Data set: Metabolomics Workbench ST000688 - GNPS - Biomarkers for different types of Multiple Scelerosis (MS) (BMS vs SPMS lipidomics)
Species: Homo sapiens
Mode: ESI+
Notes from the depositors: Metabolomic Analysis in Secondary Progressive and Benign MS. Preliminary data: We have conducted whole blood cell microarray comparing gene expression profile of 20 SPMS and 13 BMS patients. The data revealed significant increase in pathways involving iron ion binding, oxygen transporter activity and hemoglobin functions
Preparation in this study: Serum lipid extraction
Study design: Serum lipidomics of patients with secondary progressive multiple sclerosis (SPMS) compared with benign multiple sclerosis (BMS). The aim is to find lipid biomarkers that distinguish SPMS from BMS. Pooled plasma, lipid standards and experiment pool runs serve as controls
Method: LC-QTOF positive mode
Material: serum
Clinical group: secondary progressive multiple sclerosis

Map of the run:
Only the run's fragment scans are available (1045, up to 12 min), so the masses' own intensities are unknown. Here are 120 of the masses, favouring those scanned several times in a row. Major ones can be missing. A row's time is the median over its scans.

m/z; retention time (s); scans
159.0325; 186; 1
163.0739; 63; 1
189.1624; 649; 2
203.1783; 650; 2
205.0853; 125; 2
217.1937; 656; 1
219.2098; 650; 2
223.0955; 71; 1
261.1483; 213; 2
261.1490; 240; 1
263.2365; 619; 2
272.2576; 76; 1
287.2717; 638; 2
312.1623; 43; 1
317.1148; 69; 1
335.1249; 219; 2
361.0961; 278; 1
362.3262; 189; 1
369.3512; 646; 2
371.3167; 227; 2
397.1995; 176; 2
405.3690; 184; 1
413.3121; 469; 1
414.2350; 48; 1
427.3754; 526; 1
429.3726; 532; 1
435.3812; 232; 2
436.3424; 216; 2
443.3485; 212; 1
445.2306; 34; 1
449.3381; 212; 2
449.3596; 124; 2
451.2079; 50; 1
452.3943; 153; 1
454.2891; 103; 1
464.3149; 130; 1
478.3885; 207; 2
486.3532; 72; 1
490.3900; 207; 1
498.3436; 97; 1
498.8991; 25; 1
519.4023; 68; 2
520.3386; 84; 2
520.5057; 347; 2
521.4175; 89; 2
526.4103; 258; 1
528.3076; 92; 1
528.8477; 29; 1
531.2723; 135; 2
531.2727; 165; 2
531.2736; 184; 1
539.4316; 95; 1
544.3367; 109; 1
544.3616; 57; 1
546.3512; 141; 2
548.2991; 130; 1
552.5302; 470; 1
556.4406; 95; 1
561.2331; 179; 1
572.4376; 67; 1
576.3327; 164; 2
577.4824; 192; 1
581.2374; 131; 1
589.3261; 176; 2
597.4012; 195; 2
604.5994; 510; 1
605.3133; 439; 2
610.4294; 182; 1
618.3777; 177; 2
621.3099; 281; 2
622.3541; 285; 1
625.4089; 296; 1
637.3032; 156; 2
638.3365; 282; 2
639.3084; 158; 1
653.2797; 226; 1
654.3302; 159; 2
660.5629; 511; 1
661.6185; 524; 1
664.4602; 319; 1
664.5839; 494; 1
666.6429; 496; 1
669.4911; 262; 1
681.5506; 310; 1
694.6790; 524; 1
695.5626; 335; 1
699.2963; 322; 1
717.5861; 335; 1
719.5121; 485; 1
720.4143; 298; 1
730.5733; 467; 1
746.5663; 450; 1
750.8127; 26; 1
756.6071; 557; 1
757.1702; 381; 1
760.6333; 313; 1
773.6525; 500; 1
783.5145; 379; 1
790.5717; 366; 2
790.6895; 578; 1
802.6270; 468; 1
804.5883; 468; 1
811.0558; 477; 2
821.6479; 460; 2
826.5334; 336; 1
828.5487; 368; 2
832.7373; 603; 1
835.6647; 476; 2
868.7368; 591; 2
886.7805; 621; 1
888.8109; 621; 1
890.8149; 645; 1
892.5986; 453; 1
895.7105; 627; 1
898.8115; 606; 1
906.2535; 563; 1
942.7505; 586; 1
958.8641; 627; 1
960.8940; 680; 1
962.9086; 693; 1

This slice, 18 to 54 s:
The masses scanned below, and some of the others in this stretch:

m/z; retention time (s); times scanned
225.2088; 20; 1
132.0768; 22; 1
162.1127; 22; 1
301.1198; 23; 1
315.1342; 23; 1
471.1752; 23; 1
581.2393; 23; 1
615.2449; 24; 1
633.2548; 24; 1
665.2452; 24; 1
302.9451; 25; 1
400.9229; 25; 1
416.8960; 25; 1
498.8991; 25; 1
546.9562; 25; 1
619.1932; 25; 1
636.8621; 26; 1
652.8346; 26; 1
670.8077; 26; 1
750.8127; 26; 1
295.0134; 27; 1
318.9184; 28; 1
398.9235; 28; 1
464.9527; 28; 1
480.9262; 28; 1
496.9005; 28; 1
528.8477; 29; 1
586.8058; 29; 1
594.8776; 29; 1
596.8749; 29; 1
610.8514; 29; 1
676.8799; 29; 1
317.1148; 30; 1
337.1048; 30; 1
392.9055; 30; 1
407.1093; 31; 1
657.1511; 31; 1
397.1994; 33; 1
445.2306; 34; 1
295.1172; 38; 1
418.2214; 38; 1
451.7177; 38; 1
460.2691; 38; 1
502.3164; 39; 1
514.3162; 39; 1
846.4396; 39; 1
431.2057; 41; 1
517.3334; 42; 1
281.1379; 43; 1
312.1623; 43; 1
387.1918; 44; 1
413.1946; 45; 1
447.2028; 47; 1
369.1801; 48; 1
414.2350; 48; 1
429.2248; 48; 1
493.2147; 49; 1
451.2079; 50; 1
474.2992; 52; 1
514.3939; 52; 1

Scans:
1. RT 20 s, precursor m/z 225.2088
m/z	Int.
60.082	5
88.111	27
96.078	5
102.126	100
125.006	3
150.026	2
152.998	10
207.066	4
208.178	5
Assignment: By mass alone: 60.082 C3H10N+.

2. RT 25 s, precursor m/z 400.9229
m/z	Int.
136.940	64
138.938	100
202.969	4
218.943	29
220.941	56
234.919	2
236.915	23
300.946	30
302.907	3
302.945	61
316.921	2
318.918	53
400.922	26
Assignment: Reads as inorganic or metal-containing ion. Estimated probability 0.80.

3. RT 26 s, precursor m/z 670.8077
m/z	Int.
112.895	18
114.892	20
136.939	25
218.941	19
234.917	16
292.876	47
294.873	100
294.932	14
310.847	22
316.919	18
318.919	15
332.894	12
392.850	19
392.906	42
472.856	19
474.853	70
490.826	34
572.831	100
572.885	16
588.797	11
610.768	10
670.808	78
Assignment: Reads as inorganic or metal-containing ion. Estimated probability 0.80.

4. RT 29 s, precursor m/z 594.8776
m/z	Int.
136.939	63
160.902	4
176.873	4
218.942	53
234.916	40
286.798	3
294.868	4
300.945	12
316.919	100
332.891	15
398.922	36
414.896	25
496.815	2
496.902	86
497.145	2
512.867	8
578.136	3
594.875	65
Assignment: Reads as inorganic or metal-containing ion. Estimated probability 0.80.

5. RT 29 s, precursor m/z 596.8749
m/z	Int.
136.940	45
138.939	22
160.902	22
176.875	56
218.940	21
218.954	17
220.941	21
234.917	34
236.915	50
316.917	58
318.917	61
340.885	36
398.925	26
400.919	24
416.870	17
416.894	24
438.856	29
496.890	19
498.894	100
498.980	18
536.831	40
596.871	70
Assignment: Reads as inorganic or metal-containing ion. Estimated probability 0.80.

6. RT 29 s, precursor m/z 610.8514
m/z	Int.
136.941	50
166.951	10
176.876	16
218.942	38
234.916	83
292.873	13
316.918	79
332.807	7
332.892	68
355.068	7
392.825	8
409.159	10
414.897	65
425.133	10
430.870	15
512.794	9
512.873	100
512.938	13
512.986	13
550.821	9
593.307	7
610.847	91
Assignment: Reads as inorganic or metal-containing ion. Estimated probability 0.80.

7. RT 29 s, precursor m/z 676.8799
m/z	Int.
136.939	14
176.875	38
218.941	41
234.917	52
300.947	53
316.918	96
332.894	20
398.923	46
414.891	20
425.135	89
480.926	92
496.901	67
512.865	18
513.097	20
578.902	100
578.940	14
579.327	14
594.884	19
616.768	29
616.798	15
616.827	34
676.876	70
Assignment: Reads as inorganic or metal-containing ion. Estimated probability 0.80.

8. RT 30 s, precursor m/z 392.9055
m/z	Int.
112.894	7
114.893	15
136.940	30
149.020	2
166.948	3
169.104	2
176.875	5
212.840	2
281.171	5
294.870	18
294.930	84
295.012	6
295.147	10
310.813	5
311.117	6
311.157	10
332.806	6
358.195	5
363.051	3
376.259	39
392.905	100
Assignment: Reads as inorganic or metal-containing ion. Estimated probability 0.80.

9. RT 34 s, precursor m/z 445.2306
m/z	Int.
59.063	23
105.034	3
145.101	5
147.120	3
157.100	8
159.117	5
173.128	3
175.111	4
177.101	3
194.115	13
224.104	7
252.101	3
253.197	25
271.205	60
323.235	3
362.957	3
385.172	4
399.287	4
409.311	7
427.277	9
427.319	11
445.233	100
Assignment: By mass alone: 159.117 C12H15+, 145.101 C11H13+.

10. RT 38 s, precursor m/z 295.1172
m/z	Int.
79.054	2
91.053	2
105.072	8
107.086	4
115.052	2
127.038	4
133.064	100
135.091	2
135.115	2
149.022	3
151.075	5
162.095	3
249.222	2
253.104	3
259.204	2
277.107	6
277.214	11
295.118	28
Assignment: Ion formula probably C15H19O6+. This ion alone may not settle the call. Estimated probability 0.57.
Assigned peaks: 295.118 C15H19O6+ precursor | 277.107 C15H17O5+ (loss of H2O) | 151.075 C9H11O2+ | 133.064 C9H9O+

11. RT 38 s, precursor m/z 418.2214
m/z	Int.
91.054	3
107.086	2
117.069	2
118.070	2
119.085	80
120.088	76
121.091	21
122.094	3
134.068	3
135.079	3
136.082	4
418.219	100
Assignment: Ion formula probably C23H32NO6+. The call may need more than this one scan.

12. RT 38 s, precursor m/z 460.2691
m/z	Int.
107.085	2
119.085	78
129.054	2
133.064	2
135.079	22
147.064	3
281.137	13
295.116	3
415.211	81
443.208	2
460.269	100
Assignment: Ion formula probably C26H38NO6+. Estimated probability 0.59.
Assigned peaks: 460.269 C26H38NO6+ precursor | 415.211 C24H31O6+ (loss of C2H7N) | 281.137 C15H21O5+ | 135.079 C9H11O+ | 119.085 C9H11+

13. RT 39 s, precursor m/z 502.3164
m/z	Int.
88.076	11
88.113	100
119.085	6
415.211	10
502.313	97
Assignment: Formula candidates: C29H44NO6+, score 0.39. By mass alone: 119.085 C9H11+, 88.113 C5H14N+, 88.076 C4H10NO+.

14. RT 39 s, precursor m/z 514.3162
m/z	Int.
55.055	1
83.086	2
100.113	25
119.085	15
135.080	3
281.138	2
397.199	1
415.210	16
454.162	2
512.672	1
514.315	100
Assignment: Formula candidates: C30H44NO6+, score 0.40. By mass alone: 119.085 C9H11+, 100.113 C6H14N+, 83.086 C6H11+.

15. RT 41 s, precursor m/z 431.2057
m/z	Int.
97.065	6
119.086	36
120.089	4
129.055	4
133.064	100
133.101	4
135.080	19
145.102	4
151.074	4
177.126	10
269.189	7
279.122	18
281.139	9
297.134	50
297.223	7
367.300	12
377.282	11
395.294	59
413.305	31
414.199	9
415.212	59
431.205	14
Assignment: C24H31O7+; most likely C24H30O7 as [M+H]+. No structure assigned. This scan alone may not settle the call. Estimated probability 0.77.
Assigned peaks: 431.205 C24H31O7+ precursor | 297.223 C21H29O+ | 297.134 C15H21O6+ | 281.139 C15H21O5+ | 279.122 C15H19O5+ | 269.189 C19H25O+ | 177.126 C12H17O+ | 135.080 C9H11O+ | 133.064 C9H9O+ | 129.055 C6H9O3+ | 119.086 C9H11+ | 97.065 C6H9O+

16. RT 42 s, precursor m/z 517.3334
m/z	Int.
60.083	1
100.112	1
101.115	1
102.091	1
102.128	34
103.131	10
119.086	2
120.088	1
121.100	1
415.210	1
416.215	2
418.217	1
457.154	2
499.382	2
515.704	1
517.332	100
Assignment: By mass alone: 119.086 C9H11+, 102.128 C6H16N+.

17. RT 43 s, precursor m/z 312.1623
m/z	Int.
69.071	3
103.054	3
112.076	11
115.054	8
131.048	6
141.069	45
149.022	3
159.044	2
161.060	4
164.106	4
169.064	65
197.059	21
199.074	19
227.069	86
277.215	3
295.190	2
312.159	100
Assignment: Not annotated.

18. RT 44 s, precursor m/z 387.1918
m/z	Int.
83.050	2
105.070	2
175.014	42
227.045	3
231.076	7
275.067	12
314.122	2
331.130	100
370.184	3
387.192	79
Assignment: Ion formula probably C21H27N2O5+. This scan alone may not settle the call. Estimated probability 0.74.
Assigned peaks: 387.192 C21H27N2O5+ precursor | 331.130 C17H19N2O5+ (loss of C4H8) | 275.067 C13H11N2O5+ | 231.076 C12H11N2O3+

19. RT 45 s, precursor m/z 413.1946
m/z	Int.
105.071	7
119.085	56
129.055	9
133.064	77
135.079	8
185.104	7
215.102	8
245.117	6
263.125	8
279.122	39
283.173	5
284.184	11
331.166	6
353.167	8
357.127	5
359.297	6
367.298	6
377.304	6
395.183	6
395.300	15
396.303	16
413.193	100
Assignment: Comes out with scan 15, and together they fit one molecule, C24H30O7, as [M+H]+ there and [M+H-H2O]+ here. That would make the ion C24H29O6+.
Assigned peaks: 413.193 C24H29O6+ precursor | 395.183 C24H27O5+ (loss of H2O) | 279.122 C15H19O5+ | 245.117 C15H17O3+ | 135.079 C9H11O+ | 133.064 C9H9O+ | 129.055 C6H9O3+ | 119.085 C9H11+ | 105.071 C8H9+

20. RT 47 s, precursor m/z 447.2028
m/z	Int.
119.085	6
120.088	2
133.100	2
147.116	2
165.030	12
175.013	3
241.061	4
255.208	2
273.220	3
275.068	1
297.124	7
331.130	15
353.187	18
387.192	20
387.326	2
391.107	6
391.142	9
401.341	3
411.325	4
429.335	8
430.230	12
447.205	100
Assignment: Precursor loses C4H8 to 391.142. By mass alone: 133.100 C10H13+, 119.085 C9H11+.

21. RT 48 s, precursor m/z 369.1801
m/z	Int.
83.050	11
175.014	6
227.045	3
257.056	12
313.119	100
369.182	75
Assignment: Ion formula probably C21H25N2O4+. Estimated probability 0.73.
Assigned peaks: 369.182 C21H25N2O4+ precursor | 313.119 C17H17N2O4+ (loss of C4H8) | 257.056 C13H9N2O4+ | 83.050 C5H7O+

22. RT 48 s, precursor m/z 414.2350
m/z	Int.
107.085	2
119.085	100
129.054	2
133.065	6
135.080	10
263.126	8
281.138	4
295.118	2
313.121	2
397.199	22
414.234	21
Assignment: C21H33N3NaO4+; most likely C21H33N3O4 as [M+Na]+. No structure assigned. This ion alone may not settle the call. Estimated probability 0.83.
Assigned peaks: 414.234 C21H33N3NaO4+ precursor | 135.080 C9H11O+ | 133.065 C9H9O+ | 119.085 C9H11+

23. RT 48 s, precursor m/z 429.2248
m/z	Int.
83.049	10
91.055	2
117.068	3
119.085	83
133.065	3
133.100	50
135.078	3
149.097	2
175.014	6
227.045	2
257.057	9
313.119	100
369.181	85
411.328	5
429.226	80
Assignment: By mass alone: 119.085 C9H11+, 83.049 C5H7O+.

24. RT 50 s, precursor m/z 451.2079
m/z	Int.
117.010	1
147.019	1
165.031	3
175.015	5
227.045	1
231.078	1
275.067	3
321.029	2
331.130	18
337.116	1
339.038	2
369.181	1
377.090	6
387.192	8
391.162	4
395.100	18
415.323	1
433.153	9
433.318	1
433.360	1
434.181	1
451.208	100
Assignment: Ion formula probably C25H32NaO6+. This ion alone may not settle the call.

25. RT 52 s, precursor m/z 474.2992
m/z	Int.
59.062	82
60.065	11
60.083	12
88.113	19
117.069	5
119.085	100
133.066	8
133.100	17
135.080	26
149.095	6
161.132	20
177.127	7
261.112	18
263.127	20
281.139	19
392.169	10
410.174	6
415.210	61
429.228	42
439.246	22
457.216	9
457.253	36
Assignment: By mass alone: 161.132 C12H17+, 119.085 C9H11+, 88.113 C5H14N+.

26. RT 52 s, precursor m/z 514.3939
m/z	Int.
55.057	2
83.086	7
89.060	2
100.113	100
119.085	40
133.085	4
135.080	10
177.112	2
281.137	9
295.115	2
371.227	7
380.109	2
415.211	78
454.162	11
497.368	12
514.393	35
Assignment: Precursor loses NH3 to 497.368. By mass alone: 119.085 C9H11+, 100.113 C6H14N+, 83.086 C6H11+.

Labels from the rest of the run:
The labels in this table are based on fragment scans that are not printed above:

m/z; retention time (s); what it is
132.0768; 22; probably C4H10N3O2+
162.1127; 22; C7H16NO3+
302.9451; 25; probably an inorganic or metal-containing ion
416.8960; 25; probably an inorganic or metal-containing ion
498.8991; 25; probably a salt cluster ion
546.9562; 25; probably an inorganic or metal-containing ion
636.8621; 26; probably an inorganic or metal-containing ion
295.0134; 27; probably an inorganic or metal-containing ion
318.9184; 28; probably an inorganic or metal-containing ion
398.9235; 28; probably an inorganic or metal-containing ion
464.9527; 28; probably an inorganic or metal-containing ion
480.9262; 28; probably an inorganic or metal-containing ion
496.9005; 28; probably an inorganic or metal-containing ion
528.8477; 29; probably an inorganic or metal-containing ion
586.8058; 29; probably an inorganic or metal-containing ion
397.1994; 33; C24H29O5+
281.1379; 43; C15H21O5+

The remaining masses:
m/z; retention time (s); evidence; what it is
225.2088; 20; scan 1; unlabelled
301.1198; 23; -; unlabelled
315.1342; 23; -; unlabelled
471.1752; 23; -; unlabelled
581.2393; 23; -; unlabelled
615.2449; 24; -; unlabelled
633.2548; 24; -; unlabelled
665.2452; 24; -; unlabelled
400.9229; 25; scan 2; probably an inorganic or metal-containing ion
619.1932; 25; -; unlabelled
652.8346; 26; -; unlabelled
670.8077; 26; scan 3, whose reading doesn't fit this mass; unlabelled
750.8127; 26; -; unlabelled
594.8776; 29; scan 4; probably an inorganic or metal-containing ion
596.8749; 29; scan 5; probably an inorganic or metal-containing ion
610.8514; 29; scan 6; probably an inorganic or metal-containing ion
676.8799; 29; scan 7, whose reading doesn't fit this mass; unlabelled
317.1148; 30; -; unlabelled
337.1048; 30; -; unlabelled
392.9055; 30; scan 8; probably an inorganic or metal-containing ion
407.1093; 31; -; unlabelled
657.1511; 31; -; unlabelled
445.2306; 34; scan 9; unlabelled
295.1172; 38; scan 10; tentatively C15H19O6+
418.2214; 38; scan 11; tentatively C23H32NO6+
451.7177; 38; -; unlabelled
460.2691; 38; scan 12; tentatively C26H38NO6+
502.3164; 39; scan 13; unlabelled
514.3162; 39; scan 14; unlabelled
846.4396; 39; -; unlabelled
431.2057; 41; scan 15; probably C24H30O7 [M+H]+
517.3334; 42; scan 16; unlabelled
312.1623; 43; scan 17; unlabelled
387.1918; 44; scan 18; tentatively C21H27N2O5+
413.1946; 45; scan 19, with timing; probably [M+H-H2O]+ of the molecule that gives 431.2057 (C24H30O7)
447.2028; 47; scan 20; unlabelled
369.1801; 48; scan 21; tentatively C21H25N2O4+
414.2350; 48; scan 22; probably C21H33N3O4 [M+Na]+
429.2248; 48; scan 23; unlabelled
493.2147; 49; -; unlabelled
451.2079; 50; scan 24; tentatively C25H32NaO6+
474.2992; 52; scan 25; unlabelled
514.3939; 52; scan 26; unlabelled

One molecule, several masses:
- At 41 s, 2 masses probably come from one molecule, C24H30O7: 431.2057 [M+H]+ and 413.1946 [M+H-H2O]+.